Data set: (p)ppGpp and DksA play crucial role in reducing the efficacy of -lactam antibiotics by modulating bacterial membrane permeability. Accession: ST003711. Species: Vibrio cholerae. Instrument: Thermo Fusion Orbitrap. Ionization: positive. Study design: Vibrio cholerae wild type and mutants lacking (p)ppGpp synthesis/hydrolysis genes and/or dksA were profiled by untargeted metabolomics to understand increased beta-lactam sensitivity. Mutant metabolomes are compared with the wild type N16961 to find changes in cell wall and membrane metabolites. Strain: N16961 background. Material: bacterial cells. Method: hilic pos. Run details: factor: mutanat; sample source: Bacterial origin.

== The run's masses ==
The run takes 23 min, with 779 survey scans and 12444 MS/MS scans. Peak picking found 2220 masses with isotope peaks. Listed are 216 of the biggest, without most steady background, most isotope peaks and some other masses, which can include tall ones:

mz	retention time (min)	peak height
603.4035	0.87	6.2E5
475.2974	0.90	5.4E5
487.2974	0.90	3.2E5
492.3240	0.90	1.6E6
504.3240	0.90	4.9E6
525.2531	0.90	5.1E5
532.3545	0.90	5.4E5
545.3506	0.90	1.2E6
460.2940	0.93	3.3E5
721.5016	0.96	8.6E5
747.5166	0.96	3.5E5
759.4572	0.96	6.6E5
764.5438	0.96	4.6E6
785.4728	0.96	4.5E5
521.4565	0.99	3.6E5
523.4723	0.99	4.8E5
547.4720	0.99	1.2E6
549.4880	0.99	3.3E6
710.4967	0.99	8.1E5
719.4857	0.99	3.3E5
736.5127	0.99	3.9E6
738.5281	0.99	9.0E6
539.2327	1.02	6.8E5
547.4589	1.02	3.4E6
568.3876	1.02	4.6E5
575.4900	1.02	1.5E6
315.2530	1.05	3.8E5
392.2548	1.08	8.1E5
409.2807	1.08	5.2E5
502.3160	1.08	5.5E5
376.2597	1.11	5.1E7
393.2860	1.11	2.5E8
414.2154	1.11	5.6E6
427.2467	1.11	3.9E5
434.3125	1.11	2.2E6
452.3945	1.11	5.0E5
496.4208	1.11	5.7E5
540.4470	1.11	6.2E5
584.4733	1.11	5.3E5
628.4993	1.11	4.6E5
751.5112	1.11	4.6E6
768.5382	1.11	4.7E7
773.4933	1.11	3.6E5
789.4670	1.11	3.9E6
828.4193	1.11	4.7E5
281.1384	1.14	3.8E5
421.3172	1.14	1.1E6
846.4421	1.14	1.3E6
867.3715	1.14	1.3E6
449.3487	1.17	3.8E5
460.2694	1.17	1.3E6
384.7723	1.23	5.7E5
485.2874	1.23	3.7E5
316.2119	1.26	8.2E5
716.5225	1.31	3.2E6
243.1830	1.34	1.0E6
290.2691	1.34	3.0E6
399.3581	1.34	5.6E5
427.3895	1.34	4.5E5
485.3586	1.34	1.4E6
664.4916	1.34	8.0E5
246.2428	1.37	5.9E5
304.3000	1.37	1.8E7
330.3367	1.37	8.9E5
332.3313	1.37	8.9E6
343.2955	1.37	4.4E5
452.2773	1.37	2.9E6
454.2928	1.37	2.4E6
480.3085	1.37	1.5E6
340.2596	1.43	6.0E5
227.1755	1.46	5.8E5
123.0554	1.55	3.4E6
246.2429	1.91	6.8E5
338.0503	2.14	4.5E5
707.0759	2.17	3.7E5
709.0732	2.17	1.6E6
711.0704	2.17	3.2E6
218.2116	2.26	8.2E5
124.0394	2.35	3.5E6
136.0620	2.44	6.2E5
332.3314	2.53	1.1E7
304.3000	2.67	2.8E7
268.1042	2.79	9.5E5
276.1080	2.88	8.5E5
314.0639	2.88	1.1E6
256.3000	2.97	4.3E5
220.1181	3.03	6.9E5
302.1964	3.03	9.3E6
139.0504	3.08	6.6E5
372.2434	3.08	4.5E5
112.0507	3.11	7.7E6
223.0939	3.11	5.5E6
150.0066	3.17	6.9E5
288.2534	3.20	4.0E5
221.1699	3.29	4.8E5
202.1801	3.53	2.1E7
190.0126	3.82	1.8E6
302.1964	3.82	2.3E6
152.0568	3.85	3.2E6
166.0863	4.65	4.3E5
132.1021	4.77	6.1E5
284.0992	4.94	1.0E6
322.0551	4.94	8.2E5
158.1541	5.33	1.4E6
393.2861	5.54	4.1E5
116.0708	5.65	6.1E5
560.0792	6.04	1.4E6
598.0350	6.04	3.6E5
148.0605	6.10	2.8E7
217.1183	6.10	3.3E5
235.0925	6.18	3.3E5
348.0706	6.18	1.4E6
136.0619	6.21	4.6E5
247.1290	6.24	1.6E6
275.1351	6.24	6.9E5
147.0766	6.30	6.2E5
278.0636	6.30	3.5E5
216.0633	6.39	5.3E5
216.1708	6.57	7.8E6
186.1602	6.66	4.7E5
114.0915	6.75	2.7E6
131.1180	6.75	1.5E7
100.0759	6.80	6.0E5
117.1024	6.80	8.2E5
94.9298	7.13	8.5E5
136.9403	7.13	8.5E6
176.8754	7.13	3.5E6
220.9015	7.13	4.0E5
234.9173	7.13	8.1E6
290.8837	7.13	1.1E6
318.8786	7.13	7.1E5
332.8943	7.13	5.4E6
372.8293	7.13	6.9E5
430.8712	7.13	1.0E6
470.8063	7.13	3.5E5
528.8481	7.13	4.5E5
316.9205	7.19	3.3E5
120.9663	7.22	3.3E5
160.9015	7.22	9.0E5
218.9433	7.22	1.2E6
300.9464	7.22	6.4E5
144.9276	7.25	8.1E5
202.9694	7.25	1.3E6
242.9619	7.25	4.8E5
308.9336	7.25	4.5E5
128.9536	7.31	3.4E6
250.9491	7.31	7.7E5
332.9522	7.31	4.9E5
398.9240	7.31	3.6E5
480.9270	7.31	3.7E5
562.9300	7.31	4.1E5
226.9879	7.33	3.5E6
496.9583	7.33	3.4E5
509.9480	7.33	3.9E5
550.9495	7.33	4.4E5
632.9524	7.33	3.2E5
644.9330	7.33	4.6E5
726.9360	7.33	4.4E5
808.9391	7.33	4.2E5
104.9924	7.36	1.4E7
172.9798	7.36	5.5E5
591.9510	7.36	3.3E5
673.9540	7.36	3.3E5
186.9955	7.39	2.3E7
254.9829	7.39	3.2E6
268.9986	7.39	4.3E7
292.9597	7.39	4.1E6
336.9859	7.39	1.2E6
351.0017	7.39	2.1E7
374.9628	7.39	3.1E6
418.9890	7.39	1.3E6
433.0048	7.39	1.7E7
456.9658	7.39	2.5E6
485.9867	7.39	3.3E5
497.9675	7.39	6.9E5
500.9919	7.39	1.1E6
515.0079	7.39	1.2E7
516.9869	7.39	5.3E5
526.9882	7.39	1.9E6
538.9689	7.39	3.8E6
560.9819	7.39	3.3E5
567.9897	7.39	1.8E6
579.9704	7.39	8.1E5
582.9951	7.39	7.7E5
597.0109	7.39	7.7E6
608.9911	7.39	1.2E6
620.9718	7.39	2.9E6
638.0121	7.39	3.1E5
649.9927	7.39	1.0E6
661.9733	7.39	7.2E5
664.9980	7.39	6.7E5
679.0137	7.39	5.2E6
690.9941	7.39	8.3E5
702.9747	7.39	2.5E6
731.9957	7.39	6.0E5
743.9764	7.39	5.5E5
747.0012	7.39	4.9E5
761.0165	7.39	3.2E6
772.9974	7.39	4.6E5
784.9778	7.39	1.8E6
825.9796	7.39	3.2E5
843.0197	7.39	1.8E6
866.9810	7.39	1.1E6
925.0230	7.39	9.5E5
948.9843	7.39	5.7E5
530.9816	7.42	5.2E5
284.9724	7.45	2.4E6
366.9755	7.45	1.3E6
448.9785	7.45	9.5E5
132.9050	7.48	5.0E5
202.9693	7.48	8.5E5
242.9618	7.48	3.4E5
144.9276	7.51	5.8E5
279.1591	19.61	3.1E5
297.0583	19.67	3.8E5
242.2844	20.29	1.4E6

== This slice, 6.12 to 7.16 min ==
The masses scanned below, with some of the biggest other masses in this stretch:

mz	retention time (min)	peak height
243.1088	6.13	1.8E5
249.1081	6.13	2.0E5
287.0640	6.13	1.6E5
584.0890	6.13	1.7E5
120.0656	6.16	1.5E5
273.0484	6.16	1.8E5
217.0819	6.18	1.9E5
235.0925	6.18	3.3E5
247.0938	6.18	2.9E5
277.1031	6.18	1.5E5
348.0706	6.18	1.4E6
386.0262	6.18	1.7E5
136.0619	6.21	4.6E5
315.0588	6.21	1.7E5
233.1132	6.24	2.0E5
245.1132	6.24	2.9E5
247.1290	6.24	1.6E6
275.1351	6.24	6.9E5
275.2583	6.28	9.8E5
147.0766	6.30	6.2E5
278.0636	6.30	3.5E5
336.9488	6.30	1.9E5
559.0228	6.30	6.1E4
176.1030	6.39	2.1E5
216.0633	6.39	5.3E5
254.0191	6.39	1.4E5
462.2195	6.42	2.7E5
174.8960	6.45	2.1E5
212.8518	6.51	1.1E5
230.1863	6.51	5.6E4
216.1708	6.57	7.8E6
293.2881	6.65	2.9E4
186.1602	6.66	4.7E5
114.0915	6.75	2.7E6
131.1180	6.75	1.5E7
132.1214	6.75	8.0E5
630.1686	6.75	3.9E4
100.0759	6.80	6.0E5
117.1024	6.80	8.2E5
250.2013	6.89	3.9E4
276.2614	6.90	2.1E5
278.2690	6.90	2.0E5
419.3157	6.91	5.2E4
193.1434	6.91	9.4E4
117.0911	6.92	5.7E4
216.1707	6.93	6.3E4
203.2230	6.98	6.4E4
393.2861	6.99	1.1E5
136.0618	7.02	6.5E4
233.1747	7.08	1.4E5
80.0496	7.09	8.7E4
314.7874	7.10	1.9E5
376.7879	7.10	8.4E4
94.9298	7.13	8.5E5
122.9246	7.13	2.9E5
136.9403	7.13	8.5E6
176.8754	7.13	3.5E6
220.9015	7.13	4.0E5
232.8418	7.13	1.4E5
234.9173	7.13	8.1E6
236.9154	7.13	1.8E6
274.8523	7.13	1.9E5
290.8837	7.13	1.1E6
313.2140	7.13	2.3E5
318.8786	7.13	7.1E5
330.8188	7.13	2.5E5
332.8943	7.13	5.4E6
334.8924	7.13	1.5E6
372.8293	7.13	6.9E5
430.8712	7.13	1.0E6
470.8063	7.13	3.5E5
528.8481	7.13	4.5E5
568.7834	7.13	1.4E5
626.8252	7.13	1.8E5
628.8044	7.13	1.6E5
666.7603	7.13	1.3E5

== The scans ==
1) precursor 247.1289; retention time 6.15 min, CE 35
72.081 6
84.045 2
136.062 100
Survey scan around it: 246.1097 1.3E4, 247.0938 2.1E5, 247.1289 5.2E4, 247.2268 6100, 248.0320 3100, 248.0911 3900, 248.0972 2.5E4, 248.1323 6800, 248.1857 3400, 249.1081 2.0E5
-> Ion formula probably C10H19N2O5+. A better scan would help confirm this. The spectrum may be mixed.

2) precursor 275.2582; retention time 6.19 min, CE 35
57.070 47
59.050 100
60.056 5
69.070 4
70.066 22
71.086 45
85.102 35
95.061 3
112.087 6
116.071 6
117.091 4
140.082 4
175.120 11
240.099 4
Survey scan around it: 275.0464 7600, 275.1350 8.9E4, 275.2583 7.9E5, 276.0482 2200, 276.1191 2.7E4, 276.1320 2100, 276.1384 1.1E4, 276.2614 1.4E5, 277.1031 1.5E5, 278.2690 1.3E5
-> No annotation.

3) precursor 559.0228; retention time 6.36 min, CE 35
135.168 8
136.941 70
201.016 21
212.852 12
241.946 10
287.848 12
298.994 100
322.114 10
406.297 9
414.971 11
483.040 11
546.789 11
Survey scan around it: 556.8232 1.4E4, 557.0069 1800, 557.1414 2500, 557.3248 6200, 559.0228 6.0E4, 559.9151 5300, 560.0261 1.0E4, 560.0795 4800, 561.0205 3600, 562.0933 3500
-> Ion formula probably C12H26KO18P2+. Another ion of the same compound would help confirm this.

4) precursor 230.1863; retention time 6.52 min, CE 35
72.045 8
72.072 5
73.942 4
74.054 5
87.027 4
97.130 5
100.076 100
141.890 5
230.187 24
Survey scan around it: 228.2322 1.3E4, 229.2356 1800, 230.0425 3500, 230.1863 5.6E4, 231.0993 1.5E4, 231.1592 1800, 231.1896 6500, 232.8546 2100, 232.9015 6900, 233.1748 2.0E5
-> Ion formula probably C11H24N3O2+.
Annotated peaks:
  72.045: C3H6NO+
  100.076: C5H10NO+
  230.187: precursor

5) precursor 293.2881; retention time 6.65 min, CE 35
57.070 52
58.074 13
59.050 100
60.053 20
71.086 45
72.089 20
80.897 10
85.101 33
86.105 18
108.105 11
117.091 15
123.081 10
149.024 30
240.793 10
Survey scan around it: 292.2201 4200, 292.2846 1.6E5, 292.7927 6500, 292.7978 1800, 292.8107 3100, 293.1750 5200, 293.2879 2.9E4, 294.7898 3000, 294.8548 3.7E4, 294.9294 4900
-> C16H38NO3+; most likely C16H34O3 as [M+NH4]+. No structure assigned. The selected precursor is its M+1 isotope peak.

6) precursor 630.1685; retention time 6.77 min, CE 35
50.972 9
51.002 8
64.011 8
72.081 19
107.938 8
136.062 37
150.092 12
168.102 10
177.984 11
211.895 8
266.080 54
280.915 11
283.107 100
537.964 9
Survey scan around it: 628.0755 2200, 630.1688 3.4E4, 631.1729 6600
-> C19H34N7O13P2+; most likely C19H33N7O13P2 as [M+H]+. No structure assigned. Likely class: Purine nucleotides.
Annotated peaks:
  72.081: C4H10N+
  136.062: C5H6N5+
  150.092: C9H12NO+
Candidates for C19H33N7O13P2 [M+H]+, with the chance of each:
  NCCCCNC1OC(COP(=O)(O)OP(=O)(O)OCC2OC(n3cnc4c(N)ncnc43)C(O)C2O)C(O)C1O (in silico) 0.14
  NCCCCNCC(=O)C(O)C(O)COP(=O)(O)OP(=O)(O)OCC1OC(n2cnc3c(N)ncnc32)C(O)C1O (in silico) 0.03
  none of these 0.83

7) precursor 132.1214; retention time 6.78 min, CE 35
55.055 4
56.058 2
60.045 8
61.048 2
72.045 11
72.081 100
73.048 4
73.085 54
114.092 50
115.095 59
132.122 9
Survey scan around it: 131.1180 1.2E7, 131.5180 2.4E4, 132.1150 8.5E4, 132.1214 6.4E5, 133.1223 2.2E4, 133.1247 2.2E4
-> C6H14N2O, seen as [M+H]+; assigned to N-acetylputrescine, CC(=O)NCCCCN. Likely class: Carboximidic acids and derivatives. The selected precursor is its M+1 isotope peak.

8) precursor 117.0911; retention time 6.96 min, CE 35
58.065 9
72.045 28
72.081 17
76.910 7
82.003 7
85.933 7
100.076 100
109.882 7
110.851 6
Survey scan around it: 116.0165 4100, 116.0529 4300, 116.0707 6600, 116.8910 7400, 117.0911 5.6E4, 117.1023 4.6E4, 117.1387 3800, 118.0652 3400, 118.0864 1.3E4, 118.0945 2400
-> C6H13O2+; most likely C6H12O2 as [M+H]+. No structure assigned. Much of the strong signal is not assigned to this ion. The spectrum may be mixed.

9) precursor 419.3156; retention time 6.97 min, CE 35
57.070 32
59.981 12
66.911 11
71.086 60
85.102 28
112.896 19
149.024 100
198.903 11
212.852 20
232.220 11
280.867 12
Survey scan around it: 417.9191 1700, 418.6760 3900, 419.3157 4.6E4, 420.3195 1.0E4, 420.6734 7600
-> Candidate ion formulas, none certain: C26H43O4+, score 0.68. The first would be C26H42O4 as [M+H]+. Under C26H43O4+: assigned ions: 149.024 C8H5O3+, 85.102 C6H13+, 71.086 C5H11+, 57.070 C4H9+.

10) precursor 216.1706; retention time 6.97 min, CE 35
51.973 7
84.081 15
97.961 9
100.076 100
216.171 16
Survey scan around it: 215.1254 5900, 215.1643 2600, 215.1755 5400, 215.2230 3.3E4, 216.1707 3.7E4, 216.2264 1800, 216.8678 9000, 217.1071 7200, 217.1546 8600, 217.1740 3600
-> Ion formula probably C10H22N3O2+.
Annotated peaks:
  84.081: C5H10N+
  100.076: C5H10NO+
  216.171: precursor

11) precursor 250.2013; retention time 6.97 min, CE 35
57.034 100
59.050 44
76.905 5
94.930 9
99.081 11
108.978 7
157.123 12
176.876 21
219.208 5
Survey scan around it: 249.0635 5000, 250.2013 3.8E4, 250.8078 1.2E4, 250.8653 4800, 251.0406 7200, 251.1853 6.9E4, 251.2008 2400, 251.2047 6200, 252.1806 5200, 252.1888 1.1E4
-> Ion formula probably C12H28NO4+.
Annotated peaks:
  57.034: C3H5O+
  59.050: C3H7O+
  99.081: C6H11O+
  157.123: C9H17O2+
Candidates for C12H24O4 [M+NH4]+, with the chance of each:
  C=CCOCC(C)OCC(C)OCC(C)O 0.31
  2-[2-(2-prop-2-enoxypropoxy)propoxy]propan-1-ol, C=CCOC(C)COC(C)COC(C)CO 0.05
  none of these 0.64

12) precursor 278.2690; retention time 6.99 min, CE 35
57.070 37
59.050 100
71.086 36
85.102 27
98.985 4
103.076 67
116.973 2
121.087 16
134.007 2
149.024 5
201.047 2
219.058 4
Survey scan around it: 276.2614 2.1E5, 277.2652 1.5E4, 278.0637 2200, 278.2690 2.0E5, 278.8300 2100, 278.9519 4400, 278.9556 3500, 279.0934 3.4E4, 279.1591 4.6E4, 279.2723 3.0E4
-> Tentatively 1-[2-(2-methoxyethoxy)ethoxy]decane, CCCCCCCCCCOCCOCCOC or a related isomer (C15H32O3, [M+NH4]+). Likely class: Organooxygen compounds.
Annotated peaks:
  57.070: C4H9+
  59.050: C3H7O+
  71.086: C5H11+
  85.102: C6H13+
  103.076: C5H11O2+
  121.087: C5H13O3+

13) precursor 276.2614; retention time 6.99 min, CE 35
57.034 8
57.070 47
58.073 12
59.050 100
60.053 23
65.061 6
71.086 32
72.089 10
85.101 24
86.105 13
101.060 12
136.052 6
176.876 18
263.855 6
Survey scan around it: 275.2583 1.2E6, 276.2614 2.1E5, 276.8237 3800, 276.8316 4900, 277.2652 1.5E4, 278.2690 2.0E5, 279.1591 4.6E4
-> C16H35O3+; most likely C16H34O3 as [M+H]+. No structure assigned. The selected precursor is its M+1 isotope peak.

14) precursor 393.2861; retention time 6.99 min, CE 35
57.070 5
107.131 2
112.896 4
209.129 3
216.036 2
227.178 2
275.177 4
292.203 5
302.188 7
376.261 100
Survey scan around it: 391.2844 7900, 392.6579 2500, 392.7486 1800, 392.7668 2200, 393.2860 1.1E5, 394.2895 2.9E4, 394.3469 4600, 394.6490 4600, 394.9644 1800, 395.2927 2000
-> Tentatively CC(C)(C)C(=O)Nc1cc(NC(=O)C(C)(C)C)cc(NC(=O)C(C)(C)C)c1 or a related isomer (C21H33N3O3, [M+NH4]+).
Annotated peaks:
  57.070: C4H9+
  275.177: C16H23N2O2+
  292.203: C16H26N3O2+
  376.261: C21H34N3O3+ (NH3 lost)
Candidates for C21H33N3O3 [M+NH4]+, with the chance of each:
  CC(C)(C)C(=O)Nc1cc(NC(=O)C(C)(C)C)cc(NC(=O)C(C)(C)C)c1 0.36
  none of these 0.64

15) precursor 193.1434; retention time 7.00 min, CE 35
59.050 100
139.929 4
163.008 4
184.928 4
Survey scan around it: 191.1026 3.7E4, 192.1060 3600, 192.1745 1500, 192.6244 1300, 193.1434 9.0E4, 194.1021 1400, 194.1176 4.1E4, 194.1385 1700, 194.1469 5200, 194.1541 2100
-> C9H21O4+; most likely C9H20O4 as [M+H]+. No structure assigned.
Annotated peaks:
  59.050: C3H7O+

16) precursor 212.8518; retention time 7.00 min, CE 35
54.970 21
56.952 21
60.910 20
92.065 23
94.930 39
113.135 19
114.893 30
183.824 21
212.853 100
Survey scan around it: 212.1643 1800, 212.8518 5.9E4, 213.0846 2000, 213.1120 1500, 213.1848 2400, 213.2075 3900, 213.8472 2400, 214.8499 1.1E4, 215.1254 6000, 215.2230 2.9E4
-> Likely inorganic or metal-containing ion.

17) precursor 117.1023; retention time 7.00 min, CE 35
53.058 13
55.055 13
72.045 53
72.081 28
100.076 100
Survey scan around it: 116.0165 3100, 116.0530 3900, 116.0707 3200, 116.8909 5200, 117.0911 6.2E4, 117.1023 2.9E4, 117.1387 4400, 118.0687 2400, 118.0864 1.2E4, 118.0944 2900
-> C5H13N2O+; most likely C5H12N2O as [M+H]+. No structure assigned. Likely class: Carboxylic acids and derivatives. The spectrum may be mixed.
Annotated peaks:
  55.055: C4H7+ (CH6N2O lost)
  72.045: C3H6NO+ (C2H7N lost)
  72.081: C4H10N+ (CH3NO lost)
  100.076: C5H10NO+ (NH3 lost)

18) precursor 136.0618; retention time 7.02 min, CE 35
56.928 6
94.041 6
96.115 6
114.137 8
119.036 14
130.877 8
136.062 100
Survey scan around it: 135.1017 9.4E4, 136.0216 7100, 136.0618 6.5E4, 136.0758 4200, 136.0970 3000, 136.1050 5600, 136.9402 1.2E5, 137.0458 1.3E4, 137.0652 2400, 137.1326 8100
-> Ion formula C5H6N5+; adduct and structure open.

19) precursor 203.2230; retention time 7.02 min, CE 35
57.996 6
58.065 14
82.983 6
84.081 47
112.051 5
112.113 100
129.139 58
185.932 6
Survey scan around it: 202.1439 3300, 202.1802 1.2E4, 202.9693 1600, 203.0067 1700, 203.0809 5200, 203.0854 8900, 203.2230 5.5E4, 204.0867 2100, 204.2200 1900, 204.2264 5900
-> C10H26N4, seen as [M+H]+; assigned to Spermine, NCCCNCCCCNCCCN. Likely class: Organonitrogen compounds.
Annotated peaks:
  58.065: C3H8N+
  84.081: C5H10N+
  129.139: C7H17N2+ from *CCCCNCCCN
Candidates for C10H26N4 [M+H]+, with the chance of each:
  Spermine, NCCCNCCCCNCCCN 0.92
  none of these 0.08

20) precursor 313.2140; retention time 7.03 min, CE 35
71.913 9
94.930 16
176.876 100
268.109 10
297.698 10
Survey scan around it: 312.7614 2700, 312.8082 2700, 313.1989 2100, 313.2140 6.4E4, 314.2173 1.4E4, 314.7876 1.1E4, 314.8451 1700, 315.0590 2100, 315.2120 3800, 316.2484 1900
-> Ion formula C16H34KO3+; adduct and structure open. Another ion of the same compound would help confirm this. Much of the strong signal is not assigned to this ion.

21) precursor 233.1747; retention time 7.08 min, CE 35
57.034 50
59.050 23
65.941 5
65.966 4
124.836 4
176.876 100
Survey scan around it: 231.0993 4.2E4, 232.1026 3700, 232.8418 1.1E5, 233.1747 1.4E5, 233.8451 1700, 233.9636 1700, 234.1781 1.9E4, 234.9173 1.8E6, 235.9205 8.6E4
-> Ion formula C12H25O4+; adduct and structure open. A better scan would help confirm this. Much of the strong signal is not assigned to this ion.

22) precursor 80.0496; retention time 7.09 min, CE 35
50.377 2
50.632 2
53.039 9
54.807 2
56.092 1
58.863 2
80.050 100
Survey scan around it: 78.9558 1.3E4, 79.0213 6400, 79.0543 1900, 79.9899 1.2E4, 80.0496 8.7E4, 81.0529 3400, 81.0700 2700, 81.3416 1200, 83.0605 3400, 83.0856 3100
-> Ion formula C5H6N+; adduct and structure open. A better scan would help confirm this.
Annotated peaks:
  53.039: C4H5+ (HCN lost)
  80.050: precursor

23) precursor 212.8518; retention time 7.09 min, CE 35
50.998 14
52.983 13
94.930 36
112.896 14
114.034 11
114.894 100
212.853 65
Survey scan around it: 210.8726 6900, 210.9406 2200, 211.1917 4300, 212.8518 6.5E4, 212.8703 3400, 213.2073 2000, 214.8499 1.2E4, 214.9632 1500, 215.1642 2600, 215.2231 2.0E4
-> Likely inorganic or metal-containing ion.

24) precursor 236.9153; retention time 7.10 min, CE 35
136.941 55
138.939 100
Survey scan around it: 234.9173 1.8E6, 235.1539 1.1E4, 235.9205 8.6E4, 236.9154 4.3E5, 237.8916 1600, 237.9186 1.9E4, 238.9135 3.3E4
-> Ion formula probably C3H4NaO5P2S+. A better scan would help confirm this.

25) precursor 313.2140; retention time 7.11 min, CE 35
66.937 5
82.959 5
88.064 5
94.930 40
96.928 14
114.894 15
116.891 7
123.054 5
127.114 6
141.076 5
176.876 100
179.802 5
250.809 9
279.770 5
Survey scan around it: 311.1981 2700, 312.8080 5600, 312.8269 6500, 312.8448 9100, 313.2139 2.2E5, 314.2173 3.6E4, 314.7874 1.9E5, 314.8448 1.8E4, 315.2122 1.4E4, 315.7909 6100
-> Ion formula C16H34KO3+; adduct and structure open. Another ion of the same compound would help confirm this. Much of the strong signal is not assigned to this ion.

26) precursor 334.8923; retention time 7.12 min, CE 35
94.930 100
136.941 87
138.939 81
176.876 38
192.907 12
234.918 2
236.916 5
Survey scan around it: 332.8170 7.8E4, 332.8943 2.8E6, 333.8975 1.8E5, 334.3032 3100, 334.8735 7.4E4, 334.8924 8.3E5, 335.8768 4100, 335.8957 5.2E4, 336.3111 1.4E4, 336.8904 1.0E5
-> Likely inorganic or metal-containing ion.

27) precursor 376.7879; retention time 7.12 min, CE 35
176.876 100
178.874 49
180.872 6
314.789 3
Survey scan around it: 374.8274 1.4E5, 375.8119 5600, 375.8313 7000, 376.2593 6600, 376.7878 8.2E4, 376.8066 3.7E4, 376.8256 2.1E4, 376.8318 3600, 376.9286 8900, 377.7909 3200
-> Likely inorganic or metal-containing ion.

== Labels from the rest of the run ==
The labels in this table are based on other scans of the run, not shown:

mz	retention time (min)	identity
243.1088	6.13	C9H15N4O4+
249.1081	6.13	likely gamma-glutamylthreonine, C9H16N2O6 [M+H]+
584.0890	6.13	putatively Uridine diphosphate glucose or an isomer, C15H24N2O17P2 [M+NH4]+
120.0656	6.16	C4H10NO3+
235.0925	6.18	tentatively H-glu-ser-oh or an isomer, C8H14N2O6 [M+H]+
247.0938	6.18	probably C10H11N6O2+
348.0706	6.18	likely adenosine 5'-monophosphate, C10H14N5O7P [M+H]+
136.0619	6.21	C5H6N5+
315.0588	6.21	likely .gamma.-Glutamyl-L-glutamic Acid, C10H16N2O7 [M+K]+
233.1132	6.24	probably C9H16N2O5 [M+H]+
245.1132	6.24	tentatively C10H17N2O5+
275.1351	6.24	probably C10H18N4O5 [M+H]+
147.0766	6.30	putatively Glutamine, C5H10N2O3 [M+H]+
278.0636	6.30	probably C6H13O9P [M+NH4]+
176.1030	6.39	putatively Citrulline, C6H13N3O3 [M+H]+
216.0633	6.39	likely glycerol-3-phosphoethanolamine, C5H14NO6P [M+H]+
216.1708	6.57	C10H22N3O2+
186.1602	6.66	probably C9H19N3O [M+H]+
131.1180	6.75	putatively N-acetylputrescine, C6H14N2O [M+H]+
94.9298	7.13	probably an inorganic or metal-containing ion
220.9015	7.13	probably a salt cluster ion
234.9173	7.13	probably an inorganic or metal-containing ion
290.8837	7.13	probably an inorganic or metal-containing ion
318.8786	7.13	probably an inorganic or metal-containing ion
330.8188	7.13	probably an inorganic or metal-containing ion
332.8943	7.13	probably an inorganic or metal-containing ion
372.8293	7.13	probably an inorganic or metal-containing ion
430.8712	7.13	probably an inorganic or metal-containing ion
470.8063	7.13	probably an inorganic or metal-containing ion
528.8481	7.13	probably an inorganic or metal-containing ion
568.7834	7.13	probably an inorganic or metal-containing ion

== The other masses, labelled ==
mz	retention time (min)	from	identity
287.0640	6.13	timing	probably [M+K]+ of the molecule that gives 249.1081 (likely gamma-glutamylthreonine)
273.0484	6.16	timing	probably [M+K]+ of the molecule that gives 235.0925 (tentatively H-glu-ser-oh or an isomer)
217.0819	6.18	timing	probably [M+H-H2O]+ of the molecule that gives 235.0925 (tentatively H-glu-ser-oh or an isomer)
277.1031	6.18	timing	probably [M+H]+ of the molecule that gives 315.0588 (likely .gamma.-Glutamyl-L-glutamic Acid)
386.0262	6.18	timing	probably [M+K]+ of the molecule that gives 348.0706 (likely adenosine 5'-monophosphate)
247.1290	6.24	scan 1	tentatively C10H19N2O5+ (the spectrum may be mixed)
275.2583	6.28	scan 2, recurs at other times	no label (perhaps background, or a peak's tail)
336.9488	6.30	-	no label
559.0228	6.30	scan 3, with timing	probably [2M+K]+ of the molecule that gives 278.0636 (C6H13O9P)
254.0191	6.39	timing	probably [M+K]+ of the molecule that gives 216.0633 (likely glycerol-3-phosphoethanolamine)
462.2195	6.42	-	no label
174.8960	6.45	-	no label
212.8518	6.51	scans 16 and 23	probably an inorganic or metal-containing ion
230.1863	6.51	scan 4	tentatively C11H24N3O2+
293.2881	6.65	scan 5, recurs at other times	perhaps an isotope peak of C16H38NO3+ (perhaps background, or a peak's tail)
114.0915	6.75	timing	probably [M+H-NH3]+ of the molecule that gives 131.1180 (putatively N-acetylputrescine)
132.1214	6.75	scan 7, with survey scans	probably an isotope peak of 131.1180
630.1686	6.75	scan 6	probably C19H33N7O13P2 [M+H]+
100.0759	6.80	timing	probably [M+H-NH3]+ of the molecule that gives 117.1024 (C5H12N2O)
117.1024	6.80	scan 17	probably C5H12N2O [M+H]+ (the spectrum may be mixed)
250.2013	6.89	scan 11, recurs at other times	tentatively C12H28NO4+ (perhaps background, or a peak's tail)
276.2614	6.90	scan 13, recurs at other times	perhaps an isotope peak of C16H35O3+ (perhaps background, or a peak's tail)
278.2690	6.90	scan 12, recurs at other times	tentatively 1-[2-(2-methoxyethoxy)ethoxy]decane or an isomer, C15H32O3 [M+NH4]+, usually a lab contaminant (perhaps background, or a peak's tail)
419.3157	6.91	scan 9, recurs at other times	no label (perhaps background, or a peak's tail)
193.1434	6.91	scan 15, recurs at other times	probably C9H20O4 [M+H]+ (perhaps background, or a peak's tail)
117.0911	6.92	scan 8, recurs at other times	probably C6H12O2 [M+H]+ (the spectrum may be mixed) (perhaps background, or a peak's tail)
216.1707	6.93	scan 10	tentatively C10H22N3O2+
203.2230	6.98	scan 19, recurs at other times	Spermine, C10H26N4 [M+H]+ (perhaps background, or a peak's tail)
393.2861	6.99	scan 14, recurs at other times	tentatively CC(C)(C)C(=O)Nc1cc(NC(=O)C(C)(C)C)cc(NC(=O)C(C)(C)C)c1 or an isomer, C21H33N3O3 [M+NH4]+, usually a lab contaminant (perhaps background, or a peak's tail)
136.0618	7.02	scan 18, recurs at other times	probably C5H6N5+ (perhaps background, or a peak's tail)
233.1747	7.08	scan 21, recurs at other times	probably C12H25O4+ (the spectrum may be mixed) (perhaps background, or a peak's tail)
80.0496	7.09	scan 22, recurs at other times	probably C5H6N+ (perhaps background, or a peak's tail)
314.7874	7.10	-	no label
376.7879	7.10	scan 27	probably an inorganic or metal-containing ion
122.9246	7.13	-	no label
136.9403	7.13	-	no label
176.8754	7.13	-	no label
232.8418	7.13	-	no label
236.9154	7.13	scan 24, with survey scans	probably an isotope peak of 234.9173, and not the ion that its scan alone suggests
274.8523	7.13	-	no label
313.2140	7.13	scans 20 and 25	probably C16H34KO3+ (the spectrum may be mixed)
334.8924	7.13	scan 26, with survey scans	probably an isotope peak of 332.8943
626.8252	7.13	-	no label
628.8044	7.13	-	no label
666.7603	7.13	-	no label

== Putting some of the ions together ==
- At 6.13 min, 2 masses probably come from one molecule, likely gamma-glutamylthreonine (C9H16N2O6): 249.1081 [M+H]+ and 287.0640 [M+K]+.
- At 6.18 min, 2 masses probably come from one molecule, likely adenosine 5'-monophosphate (C10H14N5O7P): 348.0706 [M+H]+ and 386.0262 [M+K]+.
- At 6.18 min, 3 masses probably come from one molecule, tentatively H-glu-ser-oh or an isomer (C8H14N2O6): 235.0925 [M+H]+, 273.0484 [M+K]+ and 217.0819 [M+H-H2O]+.
- At 6.21 min, 2 masses probably come from one molecule, likely .gamma.-Glutamyl-L-glutamic Acid (C10H16N2O7): 315.0588 [M+K]+ and 277.1031 [M+H]+.
- At 6.30 min, 2 masses probably come from one molecule, C6H13O9P: 278.0636 [M+NH4]+ and 559.0228 [2M+K]+.
- At 6.39 min, 2 masses probably come from one molecule, likely glycerol-3-phosphoethanolamine (C5H14NO6P): 216.0633 [M+H]+ and 254.0191 [M+K]+.
- At 6.75 min, 2 masses probably come from one molecule, putatively N-acetylputrescine (C6H14N2O): 131.1180 [M+H]+ and 114.0915 [M+H-NH3]+.
- At 6.80 min, 2 masses probably come from one molecule, C5H12N2O: 117.1024 [M+H]+ and 100.0759 [M+H-NH3]+.